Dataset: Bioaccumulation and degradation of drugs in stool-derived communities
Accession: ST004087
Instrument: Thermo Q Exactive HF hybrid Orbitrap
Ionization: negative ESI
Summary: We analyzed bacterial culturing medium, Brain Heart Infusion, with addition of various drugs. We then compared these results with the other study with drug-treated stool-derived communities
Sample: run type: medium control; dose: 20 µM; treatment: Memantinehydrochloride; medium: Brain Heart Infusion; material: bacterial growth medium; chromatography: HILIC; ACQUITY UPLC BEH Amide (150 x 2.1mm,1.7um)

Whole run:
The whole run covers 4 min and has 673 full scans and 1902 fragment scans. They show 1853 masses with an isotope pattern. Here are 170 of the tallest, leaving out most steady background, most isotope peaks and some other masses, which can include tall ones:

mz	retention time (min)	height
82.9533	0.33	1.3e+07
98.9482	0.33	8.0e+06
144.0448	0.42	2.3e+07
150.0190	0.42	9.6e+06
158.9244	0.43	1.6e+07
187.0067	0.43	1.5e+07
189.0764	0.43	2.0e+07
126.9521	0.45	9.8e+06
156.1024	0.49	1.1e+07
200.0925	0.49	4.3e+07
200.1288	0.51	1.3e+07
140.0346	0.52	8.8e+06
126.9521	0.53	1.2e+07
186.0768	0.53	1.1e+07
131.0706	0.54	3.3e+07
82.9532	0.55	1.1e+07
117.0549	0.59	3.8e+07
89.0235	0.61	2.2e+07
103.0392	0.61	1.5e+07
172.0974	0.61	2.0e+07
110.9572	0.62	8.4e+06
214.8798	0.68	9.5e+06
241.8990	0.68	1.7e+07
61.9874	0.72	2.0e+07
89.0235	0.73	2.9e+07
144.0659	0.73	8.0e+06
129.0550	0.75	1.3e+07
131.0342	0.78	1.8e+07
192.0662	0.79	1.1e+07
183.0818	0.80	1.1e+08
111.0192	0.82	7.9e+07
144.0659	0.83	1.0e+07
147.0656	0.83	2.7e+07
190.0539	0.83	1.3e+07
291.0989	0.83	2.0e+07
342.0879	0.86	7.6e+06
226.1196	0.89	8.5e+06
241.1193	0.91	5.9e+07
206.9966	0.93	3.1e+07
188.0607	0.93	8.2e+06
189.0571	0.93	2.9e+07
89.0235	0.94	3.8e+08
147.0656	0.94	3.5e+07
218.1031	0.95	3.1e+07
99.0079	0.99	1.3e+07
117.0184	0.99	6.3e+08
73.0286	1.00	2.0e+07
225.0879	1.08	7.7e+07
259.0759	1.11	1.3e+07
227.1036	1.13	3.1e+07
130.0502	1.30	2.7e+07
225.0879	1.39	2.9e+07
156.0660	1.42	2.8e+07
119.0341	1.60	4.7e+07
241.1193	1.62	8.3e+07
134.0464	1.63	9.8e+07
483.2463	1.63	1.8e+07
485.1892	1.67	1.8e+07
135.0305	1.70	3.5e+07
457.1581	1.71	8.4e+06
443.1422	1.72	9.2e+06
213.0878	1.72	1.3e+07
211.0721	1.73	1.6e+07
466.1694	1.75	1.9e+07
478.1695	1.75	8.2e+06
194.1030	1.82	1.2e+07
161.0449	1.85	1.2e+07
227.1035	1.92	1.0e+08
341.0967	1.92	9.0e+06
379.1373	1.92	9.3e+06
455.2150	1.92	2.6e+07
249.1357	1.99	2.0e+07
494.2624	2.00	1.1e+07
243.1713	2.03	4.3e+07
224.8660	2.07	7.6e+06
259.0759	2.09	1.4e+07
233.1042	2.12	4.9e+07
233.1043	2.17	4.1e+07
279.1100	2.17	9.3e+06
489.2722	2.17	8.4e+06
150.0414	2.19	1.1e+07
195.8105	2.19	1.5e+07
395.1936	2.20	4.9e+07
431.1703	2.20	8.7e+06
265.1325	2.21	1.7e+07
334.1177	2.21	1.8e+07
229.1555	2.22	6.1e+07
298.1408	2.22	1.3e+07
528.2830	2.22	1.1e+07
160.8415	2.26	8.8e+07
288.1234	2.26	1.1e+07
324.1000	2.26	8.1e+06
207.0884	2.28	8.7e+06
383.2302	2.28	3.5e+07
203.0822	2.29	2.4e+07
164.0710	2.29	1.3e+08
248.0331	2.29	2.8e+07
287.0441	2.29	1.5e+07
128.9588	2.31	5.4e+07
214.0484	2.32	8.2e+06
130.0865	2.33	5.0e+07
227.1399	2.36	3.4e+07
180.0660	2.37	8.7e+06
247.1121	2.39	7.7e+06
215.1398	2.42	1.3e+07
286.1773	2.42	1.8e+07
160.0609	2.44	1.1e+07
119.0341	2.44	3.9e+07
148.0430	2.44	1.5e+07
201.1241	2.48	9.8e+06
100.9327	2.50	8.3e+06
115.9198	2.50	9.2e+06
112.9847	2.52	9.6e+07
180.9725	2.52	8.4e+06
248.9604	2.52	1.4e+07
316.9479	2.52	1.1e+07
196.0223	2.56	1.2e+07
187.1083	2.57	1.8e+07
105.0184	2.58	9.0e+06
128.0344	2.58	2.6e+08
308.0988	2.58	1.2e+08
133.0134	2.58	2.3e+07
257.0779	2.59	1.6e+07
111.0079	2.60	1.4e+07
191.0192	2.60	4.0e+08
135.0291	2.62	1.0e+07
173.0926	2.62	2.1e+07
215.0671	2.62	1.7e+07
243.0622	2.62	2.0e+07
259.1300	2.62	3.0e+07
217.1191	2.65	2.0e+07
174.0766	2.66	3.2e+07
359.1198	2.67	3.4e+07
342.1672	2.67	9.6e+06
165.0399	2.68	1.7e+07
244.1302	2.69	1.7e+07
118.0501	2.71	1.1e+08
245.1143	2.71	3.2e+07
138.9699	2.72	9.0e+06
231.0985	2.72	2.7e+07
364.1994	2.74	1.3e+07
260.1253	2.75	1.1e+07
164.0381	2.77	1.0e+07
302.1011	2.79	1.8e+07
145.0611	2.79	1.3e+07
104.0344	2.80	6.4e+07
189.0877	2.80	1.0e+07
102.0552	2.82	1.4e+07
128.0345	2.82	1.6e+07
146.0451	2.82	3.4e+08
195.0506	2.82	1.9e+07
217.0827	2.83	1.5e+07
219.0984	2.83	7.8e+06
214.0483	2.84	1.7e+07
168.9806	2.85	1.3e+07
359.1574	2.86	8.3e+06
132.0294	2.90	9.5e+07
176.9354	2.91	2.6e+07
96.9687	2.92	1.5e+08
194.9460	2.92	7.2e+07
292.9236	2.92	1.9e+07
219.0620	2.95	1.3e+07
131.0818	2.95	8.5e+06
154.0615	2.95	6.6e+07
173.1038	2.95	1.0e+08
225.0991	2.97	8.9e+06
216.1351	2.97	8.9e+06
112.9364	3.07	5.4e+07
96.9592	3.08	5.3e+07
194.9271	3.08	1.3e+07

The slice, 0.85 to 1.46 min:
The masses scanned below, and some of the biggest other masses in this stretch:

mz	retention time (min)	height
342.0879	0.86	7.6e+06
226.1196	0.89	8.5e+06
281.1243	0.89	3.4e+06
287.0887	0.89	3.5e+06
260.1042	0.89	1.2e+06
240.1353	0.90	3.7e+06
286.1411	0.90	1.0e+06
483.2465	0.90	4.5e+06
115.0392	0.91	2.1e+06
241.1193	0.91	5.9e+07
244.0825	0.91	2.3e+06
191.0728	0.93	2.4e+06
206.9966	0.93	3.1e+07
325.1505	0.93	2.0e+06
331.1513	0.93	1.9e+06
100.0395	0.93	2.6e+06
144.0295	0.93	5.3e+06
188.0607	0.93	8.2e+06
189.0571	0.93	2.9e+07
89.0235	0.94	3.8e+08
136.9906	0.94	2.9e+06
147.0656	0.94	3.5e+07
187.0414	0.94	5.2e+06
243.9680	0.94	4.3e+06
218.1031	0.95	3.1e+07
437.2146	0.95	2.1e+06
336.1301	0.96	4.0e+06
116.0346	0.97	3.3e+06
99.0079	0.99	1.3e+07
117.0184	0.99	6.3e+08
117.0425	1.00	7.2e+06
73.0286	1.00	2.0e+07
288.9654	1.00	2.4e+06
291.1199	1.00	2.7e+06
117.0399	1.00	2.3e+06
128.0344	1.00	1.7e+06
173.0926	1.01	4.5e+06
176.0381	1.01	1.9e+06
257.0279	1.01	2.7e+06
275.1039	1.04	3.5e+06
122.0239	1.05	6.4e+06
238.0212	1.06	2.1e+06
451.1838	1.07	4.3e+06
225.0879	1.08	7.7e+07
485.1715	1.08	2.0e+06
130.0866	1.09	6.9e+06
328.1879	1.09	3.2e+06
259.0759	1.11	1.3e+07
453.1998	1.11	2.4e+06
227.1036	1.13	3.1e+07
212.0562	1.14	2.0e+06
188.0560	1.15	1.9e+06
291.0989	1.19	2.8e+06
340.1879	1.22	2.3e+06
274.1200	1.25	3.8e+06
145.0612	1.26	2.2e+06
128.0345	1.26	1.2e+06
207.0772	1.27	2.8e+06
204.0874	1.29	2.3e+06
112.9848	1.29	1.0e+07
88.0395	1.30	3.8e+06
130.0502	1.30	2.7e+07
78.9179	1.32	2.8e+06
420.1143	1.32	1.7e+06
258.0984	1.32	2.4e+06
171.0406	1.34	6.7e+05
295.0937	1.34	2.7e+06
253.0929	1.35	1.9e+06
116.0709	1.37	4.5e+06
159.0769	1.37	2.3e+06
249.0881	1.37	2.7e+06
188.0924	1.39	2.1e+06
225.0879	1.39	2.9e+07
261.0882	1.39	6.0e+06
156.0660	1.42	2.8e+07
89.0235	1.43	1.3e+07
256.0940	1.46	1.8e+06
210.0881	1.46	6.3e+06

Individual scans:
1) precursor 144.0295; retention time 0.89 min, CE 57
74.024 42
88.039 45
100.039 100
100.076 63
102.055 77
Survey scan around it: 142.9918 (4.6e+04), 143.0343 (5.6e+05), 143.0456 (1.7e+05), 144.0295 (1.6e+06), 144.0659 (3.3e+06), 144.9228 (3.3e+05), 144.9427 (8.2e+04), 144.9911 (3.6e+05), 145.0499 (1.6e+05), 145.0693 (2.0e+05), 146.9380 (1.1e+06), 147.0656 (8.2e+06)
Best ion formula, uncertain: C5H6NO4-. Confidence 0.52. The spectrum may be mixed.
Structure candidates for C5H7NO4 [M-H]-, most likely first: 2-(oxaldehydoylamino)propanoic acid, CC(NC(=O)C=O)C(=O)O 49% | not listed 51%

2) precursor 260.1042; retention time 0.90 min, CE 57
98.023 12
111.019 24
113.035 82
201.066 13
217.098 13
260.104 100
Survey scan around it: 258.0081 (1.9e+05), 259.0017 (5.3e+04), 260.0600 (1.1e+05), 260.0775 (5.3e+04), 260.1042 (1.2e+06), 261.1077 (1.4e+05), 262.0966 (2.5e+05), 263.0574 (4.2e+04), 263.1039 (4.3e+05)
Ion C13H14N3O3-, likely [M-H]- of C13H15N3O3; structure open. This scan alone may not settle the call. Confidence 0.74.

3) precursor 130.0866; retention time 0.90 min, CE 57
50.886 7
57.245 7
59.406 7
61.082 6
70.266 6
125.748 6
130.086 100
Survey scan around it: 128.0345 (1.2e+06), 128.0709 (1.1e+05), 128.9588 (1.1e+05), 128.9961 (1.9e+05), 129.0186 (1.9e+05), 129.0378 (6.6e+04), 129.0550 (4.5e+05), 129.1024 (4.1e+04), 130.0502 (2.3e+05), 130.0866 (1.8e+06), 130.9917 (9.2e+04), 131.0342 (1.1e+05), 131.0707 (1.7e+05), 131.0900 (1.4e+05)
Best ion formula, uncertain: C6H12NO2-. This scan alone may not settle the call.

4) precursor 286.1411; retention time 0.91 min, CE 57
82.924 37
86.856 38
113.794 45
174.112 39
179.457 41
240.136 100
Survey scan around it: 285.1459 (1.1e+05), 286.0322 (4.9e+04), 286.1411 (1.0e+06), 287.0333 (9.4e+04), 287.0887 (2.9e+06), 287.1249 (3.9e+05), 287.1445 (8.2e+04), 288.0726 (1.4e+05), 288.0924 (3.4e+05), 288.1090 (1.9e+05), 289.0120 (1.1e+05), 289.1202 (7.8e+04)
The ion is C12H20N3O5-. Another ion of the same compound would help confirm this. Some main peaks are unassigned, so the spectrum may be mixed.

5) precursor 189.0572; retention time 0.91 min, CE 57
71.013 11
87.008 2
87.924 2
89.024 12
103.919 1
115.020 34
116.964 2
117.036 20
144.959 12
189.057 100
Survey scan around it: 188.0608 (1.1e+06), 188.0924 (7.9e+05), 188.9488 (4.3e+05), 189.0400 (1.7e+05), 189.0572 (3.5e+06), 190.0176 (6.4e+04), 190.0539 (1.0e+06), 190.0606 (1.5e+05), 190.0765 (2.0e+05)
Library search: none. Ranked ion formulas (unconfirmed): C8H13O3S-, score 0.80. The first would be C8H14O3S as [M-H]-.

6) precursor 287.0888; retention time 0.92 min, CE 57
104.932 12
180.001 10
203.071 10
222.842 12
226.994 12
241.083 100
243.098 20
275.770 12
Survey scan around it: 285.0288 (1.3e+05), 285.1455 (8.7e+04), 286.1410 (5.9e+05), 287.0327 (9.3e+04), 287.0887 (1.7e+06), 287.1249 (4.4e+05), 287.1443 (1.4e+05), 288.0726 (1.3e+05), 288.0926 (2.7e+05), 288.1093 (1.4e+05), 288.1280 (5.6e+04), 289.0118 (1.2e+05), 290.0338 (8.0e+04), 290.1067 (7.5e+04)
The ion is C11H15N2O7-. Confidence 0.97. Class: Pyrimidine nucleosides. This scan alone may not settle the call.

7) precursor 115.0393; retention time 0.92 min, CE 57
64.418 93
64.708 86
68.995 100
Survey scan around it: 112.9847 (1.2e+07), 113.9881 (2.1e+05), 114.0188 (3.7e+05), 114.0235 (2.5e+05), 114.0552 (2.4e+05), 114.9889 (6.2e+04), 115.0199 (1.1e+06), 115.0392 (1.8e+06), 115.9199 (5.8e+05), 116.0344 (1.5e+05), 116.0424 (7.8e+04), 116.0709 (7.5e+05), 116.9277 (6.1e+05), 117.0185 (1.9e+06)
The ion is C5H7O3-. This scan alone may not settle the call.

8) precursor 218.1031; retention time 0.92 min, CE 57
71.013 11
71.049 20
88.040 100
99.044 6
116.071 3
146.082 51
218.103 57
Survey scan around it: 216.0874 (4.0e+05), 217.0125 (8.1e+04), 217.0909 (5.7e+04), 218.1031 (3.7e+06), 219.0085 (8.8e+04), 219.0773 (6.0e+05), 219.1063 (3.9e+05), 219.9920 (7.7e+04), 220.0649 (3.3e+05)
C9H17NO5, seen as [M-H]-. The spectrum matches pantothenic acid, OCC(C)(C)C(O)C(=O)NCCC(=O)O (MSI level 2). Belongs to Organic oxygen compounds > Organooxygen compounds.

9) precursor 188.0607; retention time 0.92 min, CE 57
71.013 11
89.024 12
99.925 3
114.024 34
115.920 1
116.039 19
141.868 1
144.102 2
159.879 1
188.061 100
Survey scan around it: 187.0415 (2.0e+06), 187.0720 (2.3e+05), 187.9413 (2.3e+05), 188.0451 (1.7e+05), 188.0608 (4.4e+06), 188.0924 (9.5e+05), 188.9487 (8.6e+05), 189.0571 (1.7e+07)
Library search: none. No confident formula.

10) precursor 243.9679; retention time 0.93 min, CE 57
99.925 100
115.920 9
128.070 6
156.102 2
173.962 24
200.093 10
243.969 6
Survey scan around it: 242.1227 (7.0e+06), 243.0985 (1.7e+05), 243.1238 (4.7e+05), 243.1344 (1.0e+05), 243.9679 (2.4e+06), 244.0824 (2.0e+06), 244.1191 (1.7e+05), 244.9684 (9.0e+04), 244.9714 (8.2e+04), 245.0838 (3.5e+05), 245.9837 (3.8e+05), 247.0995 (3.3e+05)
Reads as inorganic or metal-containing ion. Confidence 0.80.

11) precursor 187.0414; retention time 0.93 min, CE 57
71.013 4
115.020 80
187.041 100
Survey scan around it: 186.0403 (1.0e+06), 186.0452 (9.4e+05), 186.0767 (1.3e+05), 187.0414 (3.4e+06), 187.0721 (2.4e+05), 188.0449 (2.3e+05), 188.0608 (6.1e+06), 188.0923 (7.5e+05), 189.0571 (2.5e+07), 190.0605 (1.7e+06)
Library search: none. Ranked ion formulas (unconfirmed): C8H11O3S-, score 0.48.

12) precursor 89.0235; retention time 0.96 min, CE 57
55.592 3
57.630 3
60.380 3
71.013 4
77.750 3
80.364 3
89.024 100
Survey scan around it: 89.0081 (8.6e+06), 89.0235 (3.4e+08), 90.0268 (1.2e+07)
The ion is C3H5O3-. This scan alone may not settle the call.

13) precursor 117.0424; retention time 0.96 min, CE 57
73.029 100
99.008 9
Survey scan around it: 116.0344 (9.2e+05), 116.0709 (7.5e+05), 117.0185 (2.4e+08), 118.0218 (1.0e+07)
Best ion formula, uncertain: C2H5N4O2-. This scan alone may not settle the call. Confidence 0.75. The spectrum may be mixed.
Structure candidates for C2H6N4O2 [M-H]-, most likely first: Biurea, NC(=O)NNC(N)=O 18% | not listed 82%

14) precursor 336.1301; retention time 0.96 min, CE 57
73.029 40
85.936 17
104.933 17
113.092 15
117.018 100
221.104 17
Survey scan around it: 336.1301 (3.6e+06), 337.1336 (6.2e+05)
Best ion formula, uncertain: C13H22NO9-. Confidence 0.54.

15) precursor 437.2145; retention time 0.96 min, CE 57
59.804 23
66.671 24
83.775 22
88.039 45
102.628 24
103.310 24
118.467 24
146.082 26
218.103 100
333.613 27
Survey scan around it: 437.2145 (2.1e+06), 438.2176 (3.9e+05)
Elutes with scan 8, and together they fit one molecule, C9H17NO5, as [M-H]- there and [2M-H]- here. The ion is then C18H33N2O10-.

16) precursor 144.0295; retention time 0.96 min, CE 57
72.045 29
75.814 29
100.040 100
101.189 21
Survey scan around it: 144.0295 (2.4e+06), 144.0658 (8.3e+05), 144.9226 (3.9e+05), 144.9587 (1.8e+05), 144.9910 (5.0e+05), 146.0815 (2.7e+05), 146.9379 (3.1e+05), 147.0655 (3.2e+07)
The ion is C5H6NO4-. Confidence 0.96.

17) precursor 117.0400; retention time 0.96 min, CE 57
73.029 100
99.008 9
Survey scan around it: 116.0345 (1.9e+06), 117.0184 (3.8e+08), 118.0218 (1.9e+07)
Reads as multiply charged ion. Another ion of the same compound would help confirm this. Confidence 0.90. The spectrum may be mixed.

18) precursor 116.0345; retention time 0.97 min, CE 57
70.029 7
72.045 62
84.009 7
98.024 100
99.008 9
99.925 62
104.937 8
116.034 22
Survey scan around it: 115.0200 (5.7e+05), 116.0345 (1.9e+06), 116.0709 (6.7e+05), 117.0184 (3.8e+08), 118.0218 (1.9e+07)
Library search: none. No confident formula. Precursor loses H2O to 98.024, CO2 to 72.045.

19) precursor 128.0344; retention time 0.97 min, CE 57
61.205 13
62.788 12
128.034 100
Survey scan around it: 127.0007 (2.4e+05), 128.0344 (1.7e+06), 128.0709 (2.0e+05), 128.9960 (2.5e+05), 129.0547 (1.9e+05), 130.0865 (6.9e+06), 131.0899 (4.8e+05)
The ion is C5H6NO3-. This scan alone may not settle the call.

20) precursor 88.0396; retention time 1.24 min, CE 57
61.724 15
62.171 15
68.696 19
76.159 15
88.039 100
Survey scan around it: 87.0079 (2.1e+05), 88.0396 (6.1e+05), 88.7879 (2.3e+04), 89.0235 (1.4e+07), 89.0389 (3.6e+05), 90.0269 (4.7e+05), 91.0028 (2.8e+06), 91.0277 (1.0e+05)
The ion is C3H6NO2-. May be an in-source fragment.

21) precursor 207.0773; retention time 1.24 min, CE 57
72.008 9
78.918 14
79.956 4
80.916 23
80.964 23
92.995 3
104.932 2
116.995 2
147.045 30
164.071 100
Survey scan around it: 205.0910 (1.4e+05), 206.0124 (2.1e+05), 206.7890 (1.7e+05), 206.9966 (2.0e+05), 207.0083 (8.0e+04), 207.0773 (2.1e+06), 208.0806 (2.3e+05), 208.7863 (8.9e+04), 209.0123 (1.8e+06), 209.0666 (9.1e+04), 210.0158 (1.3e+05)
Likely N-carbamoylphenylalanine, NC(=O)NC(Cc1ccccc1)C(=O)O (C10H12N2O3, [M-H]-). Confidence 0.77. Class: Carboxylic acids and derivatives.
Structure candidates for C10H12N2O3 [M-H]-, most likely first: N-carbamoylphenylalanine, NC(=O)NC(Cc1ccccc1)C(=O)O 77% | not listed 23%

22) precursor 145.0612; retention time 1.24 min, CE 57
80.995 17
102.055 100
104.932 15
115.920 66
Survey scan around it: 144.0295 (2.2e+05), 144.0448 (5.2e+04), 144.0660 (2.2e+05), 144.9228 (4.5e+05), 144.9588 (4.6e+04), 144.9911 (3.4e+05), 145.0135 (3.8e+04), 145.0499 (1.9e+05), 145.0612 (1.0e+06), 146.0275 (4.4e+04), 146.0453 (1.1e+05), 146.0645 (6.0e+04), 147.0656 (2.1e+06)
Ion C5H9N2O3-, likely [M-H]- of C5H10N2O3; structure open. This scan alone may not settle the call. Confidence 0.85. The spectrum may be mixed.
Structure candidates for C5H10N2O3 [M-H]-, most likely first: beta-Ureidoisobutyric acid, CC(CNC(N)=O)C(=O)O 31% | 4-Ureido-butyric acid, NC(=O)NCCCC(=O)O 5% | not listed 64%

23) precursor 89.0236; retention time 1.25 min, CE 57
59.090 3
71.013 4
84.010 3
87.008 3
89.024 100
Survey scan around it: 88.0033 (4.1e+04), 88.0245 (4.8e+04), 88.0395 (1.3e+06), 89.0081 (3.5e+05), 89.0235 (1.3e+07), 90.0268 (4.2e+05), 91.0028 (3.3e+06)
Best ion formula, uncertain: C3H5O3-. May be an in-source fragment.

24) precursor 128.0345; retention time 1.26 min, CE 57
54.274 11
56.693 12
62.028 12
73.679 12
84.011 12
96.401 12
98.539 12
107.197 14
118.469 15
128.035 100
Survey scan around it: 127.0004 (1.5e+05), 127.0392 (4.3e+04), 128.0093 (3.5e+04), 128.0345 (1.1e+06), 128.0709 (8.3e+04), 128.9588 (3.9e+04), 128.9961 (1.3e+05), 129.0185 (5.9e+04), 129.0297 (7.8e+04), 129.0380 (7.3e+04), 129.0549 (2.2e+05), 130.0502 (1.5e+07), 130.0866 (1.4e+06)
Best ion formula, uncertain: C5H6NO3-. This scan alone may not settle the call. Some main peaks are unassigned, so the spectrum may be mixed.

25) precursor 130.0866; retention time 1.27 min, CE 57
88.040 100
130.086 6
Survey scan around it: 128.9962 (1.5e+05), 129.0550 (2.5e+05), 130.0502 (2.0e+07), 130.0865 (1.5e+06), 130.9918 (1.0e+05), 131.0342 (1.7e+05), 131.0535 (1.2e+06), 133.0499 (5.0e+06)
Ion C6H12NO2-, likely [M-H]- of C6H13NO2; structure open. Confidence 0.81. Class: Carboxylic acids and derivatives. This scan alone may not settle the call. The spectrum may be mixed.
Structure candidates for C6H13NO2 [M-H]-, most likely first: Leucine, CC(C)CC(N)C(=O)O 28% | 2-(propan-2-ylamino)propanoic acid, CC(C)NC(C)C(=O)O 9% | not listed 63%

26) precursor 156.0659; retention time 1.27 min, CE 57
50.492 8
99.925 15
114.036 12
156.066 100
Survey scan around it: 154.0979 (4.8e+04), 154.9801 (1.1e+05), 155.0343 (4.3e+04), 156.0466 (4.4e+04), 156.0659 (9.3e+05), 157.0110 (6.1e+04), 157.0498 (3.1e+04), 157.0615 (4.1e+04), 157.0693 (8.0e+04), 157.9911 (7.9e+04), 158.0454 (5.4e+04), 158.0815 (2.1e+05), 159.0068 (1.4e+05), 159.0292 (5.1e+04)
Best ion formula, uncertain: C7H10NO3-. This scan alone may not settle the call.

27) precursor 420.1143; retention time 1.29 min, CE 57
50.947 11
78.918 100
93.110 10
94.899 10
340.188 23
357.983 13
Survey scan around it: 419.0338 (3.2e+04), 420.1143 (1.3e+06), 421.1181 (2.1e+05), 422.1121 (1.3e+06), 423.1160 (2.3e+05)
Best ion formula, uncertain: C17H23BrN7O-. This scan alone may not settle the call. Confidence 0.80.

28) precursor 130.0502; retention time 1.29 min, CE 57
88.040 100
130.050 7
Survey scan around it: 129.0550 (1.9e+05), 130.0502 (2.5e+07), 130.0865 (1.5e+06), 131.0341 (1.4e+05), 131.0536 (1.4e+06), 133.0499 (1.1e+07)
The ion is C5H8NO3-. This scan alone may not settle the call. Confidence 0.97.
Structure candidates for C5H9NO3 [M-H]-, most likely first: N-acetylalanine, CC(=O)NC(C)C(=O)O 19% | not listed 81%

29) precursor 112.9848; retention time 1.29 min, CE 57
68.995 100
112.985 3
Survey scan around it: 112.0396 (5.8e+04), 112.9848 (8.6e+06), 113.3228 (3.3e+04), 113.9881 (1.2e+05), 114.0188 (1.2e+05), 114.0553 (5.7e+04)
Likely Trifluoroacetic acid, O=C(O)C(F)(F)F (C2HF3O2, [M-H]-). Confidence 0.77. Class: Carboxylic acids and derivatives. This scan alone may not settle the call.
Structure candidates for C2HF3O2 [M-H]-, most likely first: Trifluoroacetic acid, O=C(O)C(F)(F)F 77% | not listed 23%

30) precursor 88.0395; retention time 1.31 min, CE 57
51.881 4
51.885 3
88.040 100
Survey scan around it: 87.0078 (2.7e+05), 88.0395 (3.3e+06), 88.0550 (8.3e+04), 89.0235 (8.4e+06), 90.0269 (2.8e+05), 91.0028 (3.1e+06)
Appears at about the same time as scan 28, whose fragments include this mass, so it may be a piece formed before the scan. From this scan alone: Best ion formula, uncertain: C3H6NO2-. May be an in-source fragment.

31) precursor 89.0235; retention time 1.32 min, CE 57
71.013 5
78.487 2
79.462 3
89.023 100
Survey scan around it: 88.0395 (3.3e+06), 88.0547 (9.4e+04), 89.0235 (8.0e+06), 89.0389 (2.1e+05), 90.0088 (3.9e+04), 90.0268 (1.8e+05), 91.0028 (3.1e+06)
The ion is C3H5O3-. This scan alone may not settle the call.

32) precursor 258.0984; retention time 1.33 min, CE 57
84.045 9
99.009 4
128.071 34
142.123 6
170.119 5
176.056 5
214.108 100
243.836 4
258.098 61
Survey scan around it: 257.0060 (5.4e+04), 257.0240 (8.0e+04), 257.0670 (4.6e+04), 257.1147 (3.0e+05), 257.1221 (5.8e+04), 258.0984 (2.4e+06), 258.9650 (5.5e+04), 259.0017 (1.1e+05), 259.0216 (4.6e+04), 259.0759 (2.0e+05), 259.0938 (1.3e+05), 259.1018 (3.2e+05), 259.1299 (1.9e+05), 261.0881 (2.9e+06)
Best ion formula, uncertain: C11H16NO6-. Confidence 0.52.
Structure candidates for C11H17NO6 [M-H]-, most likely first: 2-(oxane-2-carbonylamino)pentanedioic acid, O=C(O)CCC(NC(=O)C1CCCCO1)C(=O)O 5% | O=C(O)CCC(C(=O)O)N1CCCCC1C(=O)O (in silico) 4% | 2-[(2-methyloxolane-2-carbonyl)amino]pentanedioic acid, CC1(C(=O)NC(CCC(=O)O)C(=O)O)CCCO1 4% | not listed 87%

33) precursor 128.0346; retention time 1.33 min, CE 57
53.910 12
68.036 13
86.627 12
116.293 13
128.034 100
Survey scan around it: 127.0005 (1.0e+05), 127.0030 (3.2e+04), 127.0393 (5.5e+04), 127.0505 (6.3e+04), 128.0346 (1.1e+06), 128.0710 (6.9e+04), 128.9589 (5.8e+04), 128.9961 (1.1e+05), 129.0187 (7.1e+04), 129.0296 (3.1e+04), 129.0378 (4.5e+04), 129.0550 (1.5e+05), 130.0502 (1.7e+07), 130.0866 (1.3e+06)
The ion is C5H6NO3-. This scan alone may not settle the call.

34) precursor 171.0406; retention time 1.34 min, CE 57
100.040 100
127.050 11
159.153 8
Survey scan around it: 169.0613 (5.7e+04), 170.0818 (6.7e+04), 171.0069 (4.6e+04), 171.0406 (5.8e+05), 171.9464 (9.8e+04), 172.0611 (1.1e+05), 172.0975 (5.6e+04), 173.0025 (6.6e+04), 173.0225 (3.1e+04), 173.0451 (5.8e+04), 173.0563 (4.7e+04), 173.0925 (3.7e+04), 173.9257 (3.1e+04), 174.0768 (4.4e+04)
Ion C6H7N2O4-, likely [M-H]- of C6H8N2O4; structure open. Confidence 0.81. Class: Carboxylic acids and derivatives.
Structure candidates for C6H8N2O4 [M-H]-, most likely first: hydantoin-5-propionic acid, O=C(O)CCC1NC(=O)NC1=O 41% | 5-methyl-4H-pyrazole-1,5-dicarboxylic acid, CC1(C(=O)O)CC=NN1C(=O)O 7% | not listed 52%

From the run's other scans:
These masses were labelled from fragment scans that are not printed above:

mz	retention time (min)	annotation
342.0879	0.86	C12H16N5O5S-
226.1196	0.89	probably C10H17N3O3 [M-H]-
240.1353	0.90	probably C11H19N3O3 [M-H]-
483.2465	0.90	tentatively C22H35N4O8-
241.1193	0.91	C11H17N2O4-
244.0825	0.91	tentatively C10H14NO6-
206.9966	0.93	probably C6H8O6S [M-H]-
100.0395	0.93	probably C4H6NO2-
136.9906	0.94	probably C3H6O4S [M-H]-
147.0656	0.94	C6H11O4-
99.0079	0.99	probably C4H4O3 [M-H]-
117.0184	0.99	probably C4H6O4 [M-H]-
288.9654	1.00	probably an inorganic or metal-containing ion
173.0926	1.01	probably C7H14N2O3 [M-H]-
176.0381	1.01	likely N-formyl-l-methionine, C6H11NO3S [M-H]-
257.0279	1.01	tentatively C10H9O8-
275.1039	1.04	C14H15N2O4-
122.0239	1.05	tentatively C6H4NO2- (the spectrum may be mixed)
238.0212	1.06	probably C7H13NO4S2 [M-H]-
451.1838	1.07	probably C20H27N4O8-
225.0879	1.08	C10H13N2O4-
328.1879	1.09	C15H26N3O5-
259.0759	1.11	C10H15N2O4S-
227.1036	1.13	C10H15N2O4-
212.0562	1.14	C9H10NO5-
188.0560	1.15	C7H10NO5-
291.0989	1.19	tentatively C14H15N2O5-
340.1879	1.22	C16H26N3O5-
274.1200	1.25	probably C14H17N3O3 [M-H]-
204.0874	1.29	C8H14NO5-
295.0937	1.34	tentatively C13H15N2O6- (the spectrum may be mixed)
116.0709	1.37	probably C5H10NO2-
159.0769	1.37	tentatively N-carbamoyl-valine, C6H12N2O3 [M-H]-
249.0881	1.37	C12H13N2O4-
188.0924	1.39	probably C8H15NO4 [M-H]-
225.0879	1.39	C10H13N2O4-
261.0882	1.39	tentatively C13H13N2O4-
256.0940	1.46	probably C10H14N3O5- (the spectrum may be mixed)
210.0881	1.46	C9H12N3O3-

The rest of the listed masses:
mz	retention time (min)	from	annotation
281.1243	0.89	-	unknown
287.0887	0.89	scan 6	probably C11H15N2O7-
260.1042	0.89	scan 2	probably C13H15N3O3 [M-H]-
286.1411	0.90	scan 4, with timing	probably [M+HCOO]- of the molecule that gives 240.1353 (C11H19N3O3)
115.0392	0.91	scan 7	probably C5H7O3-
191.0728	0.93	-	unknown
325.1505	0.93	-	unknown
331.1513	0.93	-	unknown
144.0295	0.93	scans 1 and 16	tentatively C5H6NO4- (the spectrum may be mixed)
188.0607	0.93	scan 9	unknown
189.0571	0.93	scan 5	unknown
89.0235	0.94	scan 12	probably C3H5O3-
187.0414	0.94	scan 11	unknown
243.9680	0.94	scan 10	probably an inorganic or metal-containing ion
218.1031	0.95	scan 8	putatively pantothenic acid, C9H17NO5 [M-H]-
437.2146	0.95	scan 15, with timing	probably [2M-H]- of the molecule that gives 218.1031 (putatively pantothenic acid)
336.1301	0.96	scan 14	tentatively C13H22NO9-
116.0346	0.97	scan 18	unknown
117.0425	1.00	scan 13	tentatively C2H5N4O2- (the spectrum may be mixed)
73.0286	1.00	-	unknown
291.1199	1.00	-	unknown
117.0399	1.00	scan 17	probably a multiply charged ion
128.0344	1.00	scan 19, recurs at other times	probably C5H6NO3- (perhaps background, or a peak's tail)
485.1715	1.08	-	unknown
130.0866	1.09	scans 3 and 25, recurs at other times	probably C6H13NO2 [M-H]- (the spectrum may be mixed) (perhaps background, or a peak's tail)
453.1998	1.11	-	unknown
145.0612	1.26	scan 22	probably C5H10N2O3 [M-H]- (the spectrum may be mixed)
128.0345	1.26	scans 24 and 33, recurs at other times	tentatively C5H6NO3- (the spectrum may be mixed) (perhaps background, or a peak's tail)
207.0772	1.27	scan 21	likely N-carbamoylphenylalanine, C10H12N2O3 [M-H]-
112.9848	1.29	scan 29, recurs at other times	likely Trifluoroacetic acid, C2HF3O2 [M-H]-, usually a lab contaminant (perhaps background, or a peak's tail)
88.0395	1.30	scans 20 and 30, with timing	C3H6NO2-, probably an in-source fragment of the molecule that gives 130.0502 (C5H8NO3-)
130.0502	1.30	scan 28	probably C5H8NO3-
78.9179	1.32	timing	probably an in-source fragment of the molecule that gives 420.1143 (tentatively C17H23BrN7O-)
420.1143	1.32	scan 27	tentatively C17H23BrN7O-
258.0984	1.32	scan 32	tentatively C11H16NO6-
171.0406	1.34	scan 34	probably C6H8N2O4 [M-H]-
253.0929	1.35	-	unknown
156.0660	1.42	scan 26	tentatively C7H10NO3-
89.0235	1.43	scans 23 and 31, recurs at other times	tentatively C3H5O3- (perhaps background, or a peak's tail)

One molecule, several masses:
- At 0.90 min, 2 masses probably come from one molecule, C11H19N3O3: 240.1353 [M-H]- and 286.1411 [M+HCOO]-.
- At 0.95 min, 2 masses probably come from one molecule, putatively pantothenic acid (C9H17NO5): 218.1031 [M-H]- and 437.2146 [2M-H]-.